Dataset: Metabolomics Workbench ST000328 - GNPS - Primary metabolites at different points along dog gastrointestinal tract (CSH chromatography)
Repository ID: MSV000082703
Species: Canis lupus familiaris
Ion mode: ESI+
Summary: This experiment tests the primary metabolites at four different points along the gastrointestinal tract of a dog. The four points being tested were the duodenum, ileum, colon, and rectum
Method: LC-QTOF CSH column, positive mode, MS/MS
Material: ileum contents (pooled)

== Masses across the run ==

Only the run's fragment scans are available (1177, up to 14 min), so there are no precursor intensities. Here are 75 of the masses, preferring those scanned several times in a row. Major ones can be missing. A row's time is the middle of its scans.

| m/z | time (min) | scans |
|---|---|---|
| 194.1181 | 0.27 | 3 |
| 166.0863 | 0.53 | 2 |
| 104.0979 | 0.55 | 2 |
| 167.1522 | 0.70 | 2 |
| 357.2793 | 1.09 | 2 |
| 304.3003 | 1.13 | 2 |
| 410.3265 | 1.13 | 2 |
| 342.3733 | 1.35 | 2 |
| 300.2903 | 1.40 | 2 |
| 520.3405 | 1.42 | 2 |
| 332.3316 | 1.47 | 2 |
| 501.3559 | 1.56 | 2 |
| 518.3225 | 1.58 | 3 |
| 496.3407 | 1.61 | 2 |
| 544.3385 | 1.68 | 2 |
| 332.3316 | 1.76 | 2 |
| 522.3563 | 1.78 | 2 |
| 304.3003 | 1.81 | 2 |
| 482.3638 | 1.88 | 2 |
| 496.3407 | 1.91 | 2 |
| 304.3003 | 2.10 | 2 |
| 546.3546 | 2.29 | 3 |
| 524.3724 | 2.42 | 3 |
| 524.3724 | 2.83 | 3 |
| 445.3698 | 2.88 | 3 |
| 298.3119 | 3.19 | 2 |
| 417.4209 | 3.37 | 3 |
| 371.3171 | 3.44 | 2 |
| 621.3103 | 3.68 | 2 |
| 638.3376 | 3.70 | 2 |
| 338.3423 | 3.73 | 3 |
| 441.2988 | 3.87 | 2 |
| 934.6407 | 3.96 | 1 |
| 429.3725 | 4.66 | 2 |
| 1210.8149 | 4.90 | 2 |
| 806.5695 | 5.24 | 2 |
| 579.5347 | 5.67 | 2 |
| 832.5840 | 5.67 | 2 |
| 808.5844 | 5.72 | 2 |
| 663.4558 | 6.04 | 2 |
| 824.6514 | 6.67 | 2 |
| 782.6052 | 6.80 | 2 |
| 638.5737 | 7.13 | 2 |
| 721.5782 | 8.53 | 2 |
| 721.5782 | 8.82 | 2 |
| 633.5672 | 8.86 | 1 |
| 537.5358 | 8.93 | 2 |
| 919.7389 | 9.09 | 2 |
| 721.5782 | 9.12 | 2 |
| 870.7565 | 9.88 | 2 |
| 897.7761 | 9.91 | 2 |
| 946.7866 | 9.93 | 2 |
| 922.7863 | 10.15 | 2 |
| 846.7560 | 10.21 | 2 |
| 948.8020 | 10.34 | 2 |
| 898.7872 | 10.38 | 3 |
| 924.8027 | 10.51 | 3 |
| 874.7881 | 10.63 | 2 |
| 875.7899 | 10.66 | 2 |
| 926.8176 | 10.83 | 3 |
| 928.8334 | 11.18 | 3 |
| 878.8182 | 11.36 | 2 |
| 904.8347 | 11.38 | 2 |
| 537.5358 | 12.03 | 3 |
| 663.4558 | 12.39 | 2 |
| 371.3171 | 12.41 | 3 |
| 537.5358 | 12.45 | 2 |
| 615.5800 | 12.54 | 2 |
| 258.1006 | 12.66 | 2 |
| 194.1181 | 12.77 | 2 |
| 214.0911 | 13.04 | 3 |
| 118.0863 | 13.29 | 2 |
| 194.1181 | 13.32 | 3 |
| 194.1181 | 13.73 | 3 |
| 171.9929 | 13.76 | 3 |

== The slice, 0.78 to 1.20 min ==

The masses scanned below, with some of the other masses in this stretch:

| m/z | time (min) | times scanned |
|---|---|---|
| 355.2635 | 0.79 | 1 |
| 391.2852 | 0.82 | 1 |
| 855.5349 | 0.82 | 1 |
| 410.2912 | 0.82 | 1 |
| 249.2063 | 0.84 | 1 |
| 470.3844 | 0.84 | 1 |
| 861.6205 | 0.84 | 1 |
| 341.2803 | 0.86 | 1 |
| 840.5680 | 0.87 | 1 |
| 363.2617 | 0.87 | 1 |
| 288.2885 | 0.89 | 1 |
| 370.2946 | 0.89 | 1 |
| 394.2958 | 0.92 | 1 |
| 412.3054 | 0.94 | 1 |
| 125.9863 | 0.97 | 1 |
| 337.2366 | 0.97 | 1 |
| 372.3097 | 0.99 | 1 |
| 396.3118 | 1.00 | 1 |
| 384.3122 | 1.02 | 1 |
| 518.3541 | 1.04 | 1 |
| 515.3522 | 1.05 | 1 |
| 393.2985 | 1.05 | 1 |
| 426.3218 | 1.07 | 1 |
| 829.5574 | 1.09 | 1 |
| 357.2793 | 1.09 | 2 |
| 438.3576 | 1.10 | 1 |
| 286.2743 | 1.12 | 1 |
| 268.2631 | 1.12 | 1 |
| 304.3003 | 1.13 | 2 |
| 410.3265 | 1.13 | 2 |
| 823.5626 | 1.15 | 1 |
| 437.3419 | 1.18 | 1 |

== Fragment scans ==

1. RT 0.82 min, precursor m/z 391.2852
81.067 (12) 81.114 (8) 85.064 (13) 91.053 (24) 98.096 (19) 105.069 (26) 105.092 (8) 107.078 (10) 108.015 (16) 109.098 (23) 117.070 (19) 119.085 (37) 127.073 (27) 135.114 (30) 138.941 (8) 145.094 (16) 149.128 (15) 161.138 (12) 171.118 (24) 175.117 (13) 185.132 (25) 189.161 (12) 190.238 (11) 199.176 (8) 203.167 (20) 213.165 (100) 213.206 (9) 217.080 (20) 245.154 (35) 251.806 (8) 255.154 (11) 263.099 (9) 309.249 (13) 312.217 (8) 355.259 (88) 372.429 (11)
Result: Composition C24H39O4+; not identified further.

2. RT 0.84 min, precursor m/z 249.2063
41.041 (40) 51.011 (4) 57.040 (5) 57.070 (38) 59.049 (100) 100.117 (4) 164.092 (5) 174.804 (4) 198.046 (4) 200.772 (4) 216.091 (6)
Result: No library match. Formula: undetermined. Fragments with one fitting formula: 59.049 C3H7O+, 57.070 C4H9+.

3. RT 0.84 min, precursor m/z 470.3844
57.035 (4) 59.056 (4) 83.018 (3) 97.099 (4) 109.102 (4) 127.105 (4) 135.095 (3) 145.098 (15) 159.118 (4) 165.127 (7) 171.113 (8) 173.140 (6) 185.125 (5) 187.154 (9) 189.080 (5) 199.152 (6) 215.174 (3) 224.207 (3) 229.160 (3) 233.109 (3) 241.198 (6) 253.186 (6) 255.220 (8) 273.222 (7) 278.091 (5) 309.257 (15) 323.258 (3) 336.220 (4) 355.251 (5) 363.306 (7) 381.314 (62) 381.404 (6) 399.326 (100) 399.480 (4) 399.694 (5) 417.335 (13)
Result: [M+NH4]+ of C27H48O5; a weak lead is 5beta-Bufol, CC(CCCC(C)(O)CO)C1CCC2C3C(O)CC4CC(O)CCC4(C)C3CC(O)C12C or something close to it. Estimated probability 0.58. Likely class: Steroids and steroid derivatives.
Annotated peaks:
- 417.335: C27H45O3+ (loss of 2 H2O + NH3)
- 399.326: C27H43O2+
- 381.314: C27H41O+
- 165.127: C11H17O+
Chance of each structure for C27H48O5 [M+NH4]+:
- 5beta-Bufol, CC(CCCC(C)(O)CO)C1CCC2C3C(O)CC4CC(O)CCC4(C)C3CC(O)C12C 0.23
- 5b-Cholestane-3a,7a,12a,23R,25-pentol, CC(CC(O)CC(C)(C)O)C1CCC2C3C(O)CC4CC(O)CCC4(C)C3CC(O)C12C 0.16
- CC(CO)CC(O)CC(C)C1CCC2C3C(O)CC4CC(O)CCC4(C)C3CC(O)C12C 0.04
- something else 0.57

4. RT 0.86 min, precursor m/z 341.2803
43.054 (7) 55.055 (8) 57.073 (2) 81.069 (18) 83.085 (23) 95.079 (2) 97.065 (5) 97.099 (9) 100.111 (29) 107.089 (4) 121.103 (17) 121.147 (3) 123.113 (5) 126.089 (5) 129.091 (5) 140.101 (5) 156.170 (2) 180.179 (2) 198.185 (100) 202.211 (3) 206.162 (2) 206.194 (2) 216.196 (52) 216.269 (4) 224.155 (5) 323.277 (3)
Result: [M+H]+ of C19H36N2O3; probably CUDA (internal standard), O=C(O)CCCCCCCCCCCNC(=O)NC1CCCCC1 or a near isomer. Estimated probability 0.86. Likely class: Fatty Acyls.
Annotated peaks:
- 198.185: C12H24NO+
- 129.091: C7H13O2+
- 100.111: C6H14N+
- 97.065: C6H9O+
- 83.085: C6H11+
- 81.069: C6H9+
- 55.055: C4H7+
- 43.054: C3H7+

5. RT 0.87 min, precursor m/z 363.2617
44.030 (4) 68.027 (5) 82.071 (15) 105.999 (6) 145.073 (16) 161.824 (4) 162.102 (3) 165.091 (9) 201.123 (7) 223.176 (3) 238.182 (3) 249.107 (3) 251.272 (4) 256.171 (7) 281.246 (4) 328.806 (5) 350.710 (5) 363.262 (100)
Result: Appears at about the same time as scan 4, and the two masses fit one molecule, C19H36N2O3, as [M+H]+ there and [M+Na]+ here. So this ion is probably C19H36N2NaO3+.

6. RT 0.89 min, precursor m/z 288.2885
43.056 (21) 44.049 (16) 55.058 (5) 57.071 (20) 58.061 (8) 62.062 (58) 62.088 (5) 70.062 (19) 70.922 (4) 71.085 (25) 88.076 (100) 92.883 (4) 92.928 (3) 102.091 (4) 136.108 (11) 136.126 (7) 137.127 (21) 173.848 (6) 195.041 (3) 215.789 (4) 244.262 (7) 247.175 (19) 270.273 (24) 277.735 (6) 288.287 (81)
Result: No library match. Formula: undetermined. Fragments with one fitting formula: 88.076 C4H10NO+, 71.085 C5H11+, 44.049 C2H6N+.

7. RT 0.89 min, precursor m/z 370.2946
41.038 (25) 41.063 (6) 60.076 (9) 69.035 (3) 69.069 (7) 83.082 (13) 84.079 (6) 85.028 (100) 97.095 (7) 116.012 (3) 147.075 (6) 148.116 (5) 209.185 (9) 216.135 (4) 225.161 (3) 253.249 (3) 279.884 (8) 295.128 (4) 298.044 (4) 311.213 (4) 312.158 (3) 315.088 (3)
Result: Best ion formula, uncertain: C21H40NO4+. Estimated probability 0.82.
Annotated peaks:
- 85.028: C4H5O2+
- 41.038: C3H5+

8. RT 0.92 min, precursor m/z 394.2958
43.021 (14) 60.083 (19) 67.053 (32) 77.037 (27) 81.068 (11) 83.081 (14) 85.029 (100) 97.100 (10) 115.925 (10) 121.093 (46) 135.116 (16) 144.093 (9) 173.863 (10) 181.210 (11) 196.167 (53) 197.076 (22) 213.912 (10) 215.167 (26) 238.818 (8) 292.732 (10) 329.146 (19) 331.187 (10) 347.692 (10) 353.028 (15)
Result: Best ion formula, uncertain: C23H40NO4+. Much of the strong signal is not assigned to this ion.

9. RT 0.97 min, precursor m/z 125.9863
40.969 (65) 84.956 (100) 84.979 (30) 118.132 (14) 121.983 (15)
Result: Reads as inorganic or metal-containing ion. Estimated probability 0.65.

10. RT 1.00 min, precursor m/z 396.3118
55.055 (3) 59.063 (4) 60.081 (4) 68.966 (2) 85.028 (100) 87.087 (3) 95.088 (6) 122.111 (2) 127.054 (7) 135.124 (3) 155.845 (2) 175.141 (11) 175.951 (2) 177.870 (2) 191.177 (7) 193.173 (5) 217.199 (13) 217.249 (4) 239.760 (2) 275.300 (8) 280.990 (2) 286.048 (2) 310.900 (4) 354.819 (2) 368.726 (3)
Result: Composition C23H42NO4+; not identified further. Estimated probability 0.97. Likely class: Fatty Acyls.
Annotated peaks:
- 127.054: C10H7+
- 85.028: C4H5O2+
- 60.081: C3H10N+

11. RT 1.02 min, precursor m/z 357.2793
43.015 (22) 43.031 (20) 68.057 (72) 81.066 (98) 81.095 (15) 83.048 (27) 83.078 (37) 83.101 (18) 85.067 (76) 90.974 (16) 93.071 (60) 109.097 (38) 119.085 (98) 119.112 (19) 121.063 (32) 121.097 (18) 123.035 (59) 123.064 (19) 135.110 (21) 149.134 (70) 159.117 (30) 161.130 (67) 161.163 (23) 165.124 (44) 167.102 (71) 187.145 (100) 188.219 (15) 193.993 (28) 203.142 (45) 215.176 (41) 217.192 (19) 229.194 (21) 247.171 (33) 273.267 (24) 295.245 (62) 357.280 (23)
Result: Best ion formula, uncertain: C24H37O2+. Much of the strong signal is not assigned to this ion.

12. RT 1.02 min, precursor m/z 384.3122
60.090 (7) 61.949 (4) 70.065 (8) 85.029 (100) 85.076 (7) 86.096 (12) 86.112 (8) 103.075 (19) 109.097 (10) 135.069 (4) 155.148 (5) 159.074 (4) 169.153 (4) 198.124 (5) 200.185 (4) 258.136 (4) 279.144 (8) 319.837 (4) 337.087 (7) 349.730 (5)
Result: Best ion formula, uncertain: C22H42NO4+. Estimated probability 0.55.
Annotated peaks:
- 103.075: C5H11O2+
- 86.096: C5H12N+
- 85.029: C4H5O2+
- 70.065: C4H8N+

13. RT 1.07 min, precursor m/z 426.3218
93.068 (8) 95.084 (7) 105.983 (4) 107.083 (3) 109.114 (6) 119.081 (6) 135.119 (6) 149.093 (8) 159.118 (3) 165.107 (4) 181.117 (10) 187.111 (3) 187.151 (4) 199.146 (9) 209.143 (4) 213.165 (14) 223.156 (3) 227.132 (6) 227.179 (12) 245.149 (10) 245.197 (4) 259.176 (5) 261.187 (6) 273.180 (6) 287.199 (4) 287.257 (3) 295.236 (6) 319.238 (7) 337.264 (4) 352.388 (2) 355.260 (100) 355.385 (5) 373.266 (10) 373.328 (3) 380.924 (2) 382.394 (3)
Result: [M+NH4]+ of C24H40O5; probably cholic acid, CC(CCC(=O)O)C1CCC2C3C(O)CC4CC(O)CCC4(C)C3CC(O)C12C or a near isomer. Estimated probability 0.88. Likely class: Steroids and steroid derivatives.
Annotated peaks:
- 355.260: C24H35O2+
- 227.179: C17H23+
Chance of each structure for C24H40O5 [M+NH4]+:
- cholic acid, CC(CCC(=O)O)C1CCC2C3C(O)CC4CC(O)CCC4(C)C3CC(O)C12C 0.15
- 1beta,3alpha,7alpha-Trihydroxy-5beta-cholan-24-oic Acid, CC(CCC(=O)O)C1CCC2C3C(O)CC4CC(O)CC(O)C4(C)C3CCC12C 0.05
- avicholic acid, CC(CCC(=O)O)C1C(O)CC2C3C(O)CC4CC(O)CCC4(C)C3CCC21C 0.04
- CC(CCC(=O)O)C1CC(O)C2C3CCC4CC(O)CCC4(C)C3C(O)CC12C 0.03
- something else 0.73

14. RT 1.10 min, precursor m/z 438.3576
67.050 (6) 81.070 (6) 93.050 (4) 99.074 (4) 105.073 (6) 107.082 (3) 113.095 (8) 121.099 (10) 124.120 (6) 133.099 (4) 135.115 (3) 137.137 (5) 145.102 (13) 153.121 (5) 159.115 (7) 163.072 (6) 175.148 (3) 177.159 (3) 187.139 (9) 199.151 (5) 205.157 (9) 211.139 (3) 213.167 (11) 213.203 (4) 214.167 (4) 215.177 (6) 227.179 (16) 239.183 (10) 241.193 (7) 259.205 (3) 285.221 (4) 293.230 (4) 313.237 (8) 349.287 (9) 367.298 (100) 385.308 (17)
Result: C26H48NO4+; most likely C26H44O4 as [M+NH4]+. No structure assigned. Estimated probability 0.79. Likely class: Steroids and steroid derivatives.
Annotated peaks:
- 385.308: C26H41O2+ (loss of 2 H2O + NH3)
- 367.298: C26H39O+
- 349.287: C26H37+
- 313.237: C18H33O4+
- 227.179: C17H23+
- 205.157: C14H21O+
- 113.095: C7H13O+
- 81.070: C6H9+
Chance of each structure for C26H44O4 [M+NH4]+:
- CCC(=O)CCC(C)C1CCC2C3C(O)CC4CC(O)CCC4(C)C3CC(O)C12C 0.21
- CC(C=O)CC(C)C1CCC2C3C(O)C(C)C4CC(O)CCC4(C)C3CC(O)C12C 0.05
- CC(=O)CCCC(C)C1CCC2C3C(O)CC4CC(O)CCC4(C)C3CC(O)C12C (in silico) 0.05
- Dihomoursodeoxycholic acid, CC(CCCCC(=O)O)C1CCC2C3C(O)CC4CC(O)CCC4(C)C3CCC12C 0.04
- CCC(C=O)CC(C)C1CCC2C3C(O)CC4CC(O)CCC4(C)C3CC(O)C12C 0.04
- something else 0.61

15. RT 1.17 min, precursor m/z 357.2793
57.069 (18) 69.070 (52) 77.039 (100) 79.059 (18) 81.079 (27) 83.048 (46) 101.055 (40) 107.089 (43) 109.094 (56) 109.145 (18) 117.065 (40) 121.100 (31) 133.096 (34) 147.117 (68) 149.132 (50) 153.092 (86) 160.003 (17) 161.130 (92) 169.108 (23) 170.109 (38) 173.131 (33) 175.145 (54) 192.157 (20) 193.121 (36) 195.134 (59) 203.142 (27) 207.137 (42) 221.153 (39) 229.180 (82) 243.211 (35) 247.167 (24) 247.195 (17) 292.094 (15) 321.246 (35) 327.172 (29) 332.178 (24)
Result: Best ion formula, uncertain: C24H37O2+. Much of the strong signal is not assigned to this ion.

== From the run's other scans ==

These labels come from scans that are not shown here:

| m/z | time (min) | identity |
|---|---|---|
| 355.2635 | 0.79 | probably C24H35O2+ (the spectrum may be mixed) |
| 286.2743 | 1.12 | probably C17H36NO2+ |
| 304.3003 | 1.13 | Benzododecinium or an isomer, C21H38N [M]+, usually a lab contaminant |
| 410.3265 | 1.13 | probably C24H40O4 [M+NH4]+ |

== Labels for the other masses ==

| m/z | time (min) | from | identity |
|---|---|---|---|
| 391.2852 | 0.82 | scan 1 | probably C24H39O4+ |
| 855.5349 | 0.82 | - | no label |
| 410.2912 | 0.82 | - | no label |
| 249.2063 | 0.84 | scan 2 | no label |
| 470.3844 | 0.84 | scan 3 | tentatively 5beta-Bufol or an isomer, C27H48O5 [M+NH4]+ |
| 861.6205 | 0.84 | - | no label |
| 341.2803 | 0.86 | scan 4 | likely CUDA (internal standard) or an isomer, C19H36N2O3 [M+H]+, often an added standard |
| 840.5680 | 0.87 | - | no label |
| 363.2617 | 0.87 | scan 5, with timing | probably [M+Na]+ of the molecule that gives 341.2803 (likely CUDA (internal standard) or an isomer), often an added standard |
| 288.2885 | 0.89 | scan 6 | no label |
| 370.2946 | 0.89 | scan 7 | tentatively C21H40NO4+ |
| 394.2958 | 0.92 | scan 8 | tentatively C23H40NO4+ (the spectrum may be mixed) |
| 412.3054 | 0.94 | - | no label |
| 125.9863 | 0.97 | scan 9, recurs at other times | probably an inorganic or metal-containing ion (perhaps background, or a peak's tail) |
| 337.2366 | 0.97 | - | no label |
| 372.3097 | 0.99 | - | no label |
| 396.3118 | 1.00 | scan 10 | C23H42NO4+ |
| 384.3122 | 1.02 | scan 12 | tentatively C22H42NO4+ |
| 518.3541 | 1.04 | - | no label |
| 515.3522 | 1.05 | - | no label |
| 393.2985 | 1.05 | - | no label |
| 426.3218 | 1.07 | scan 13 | likely cholic acid or an isomer, C24H40O5 [M+NH4]+ |
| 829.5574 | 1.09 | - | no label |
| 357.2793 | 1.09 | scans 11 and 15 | tentatively C24H37O2+ (the spectrum may be mixed) |
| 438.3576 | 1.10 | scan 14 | probably C26H44O4 [M+NH4]+ |
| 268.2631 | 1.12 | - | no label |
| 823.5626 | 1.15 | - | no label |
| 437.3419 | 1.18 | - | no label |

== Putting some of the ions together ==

- At 0.86 min, 2 masses probably come from one molecule, likely CUDA (internal standard) or an isomer (C19H36N2O3), often an added standard: 341.2803 [M+H]+ and 363.2617 [M+Na]+.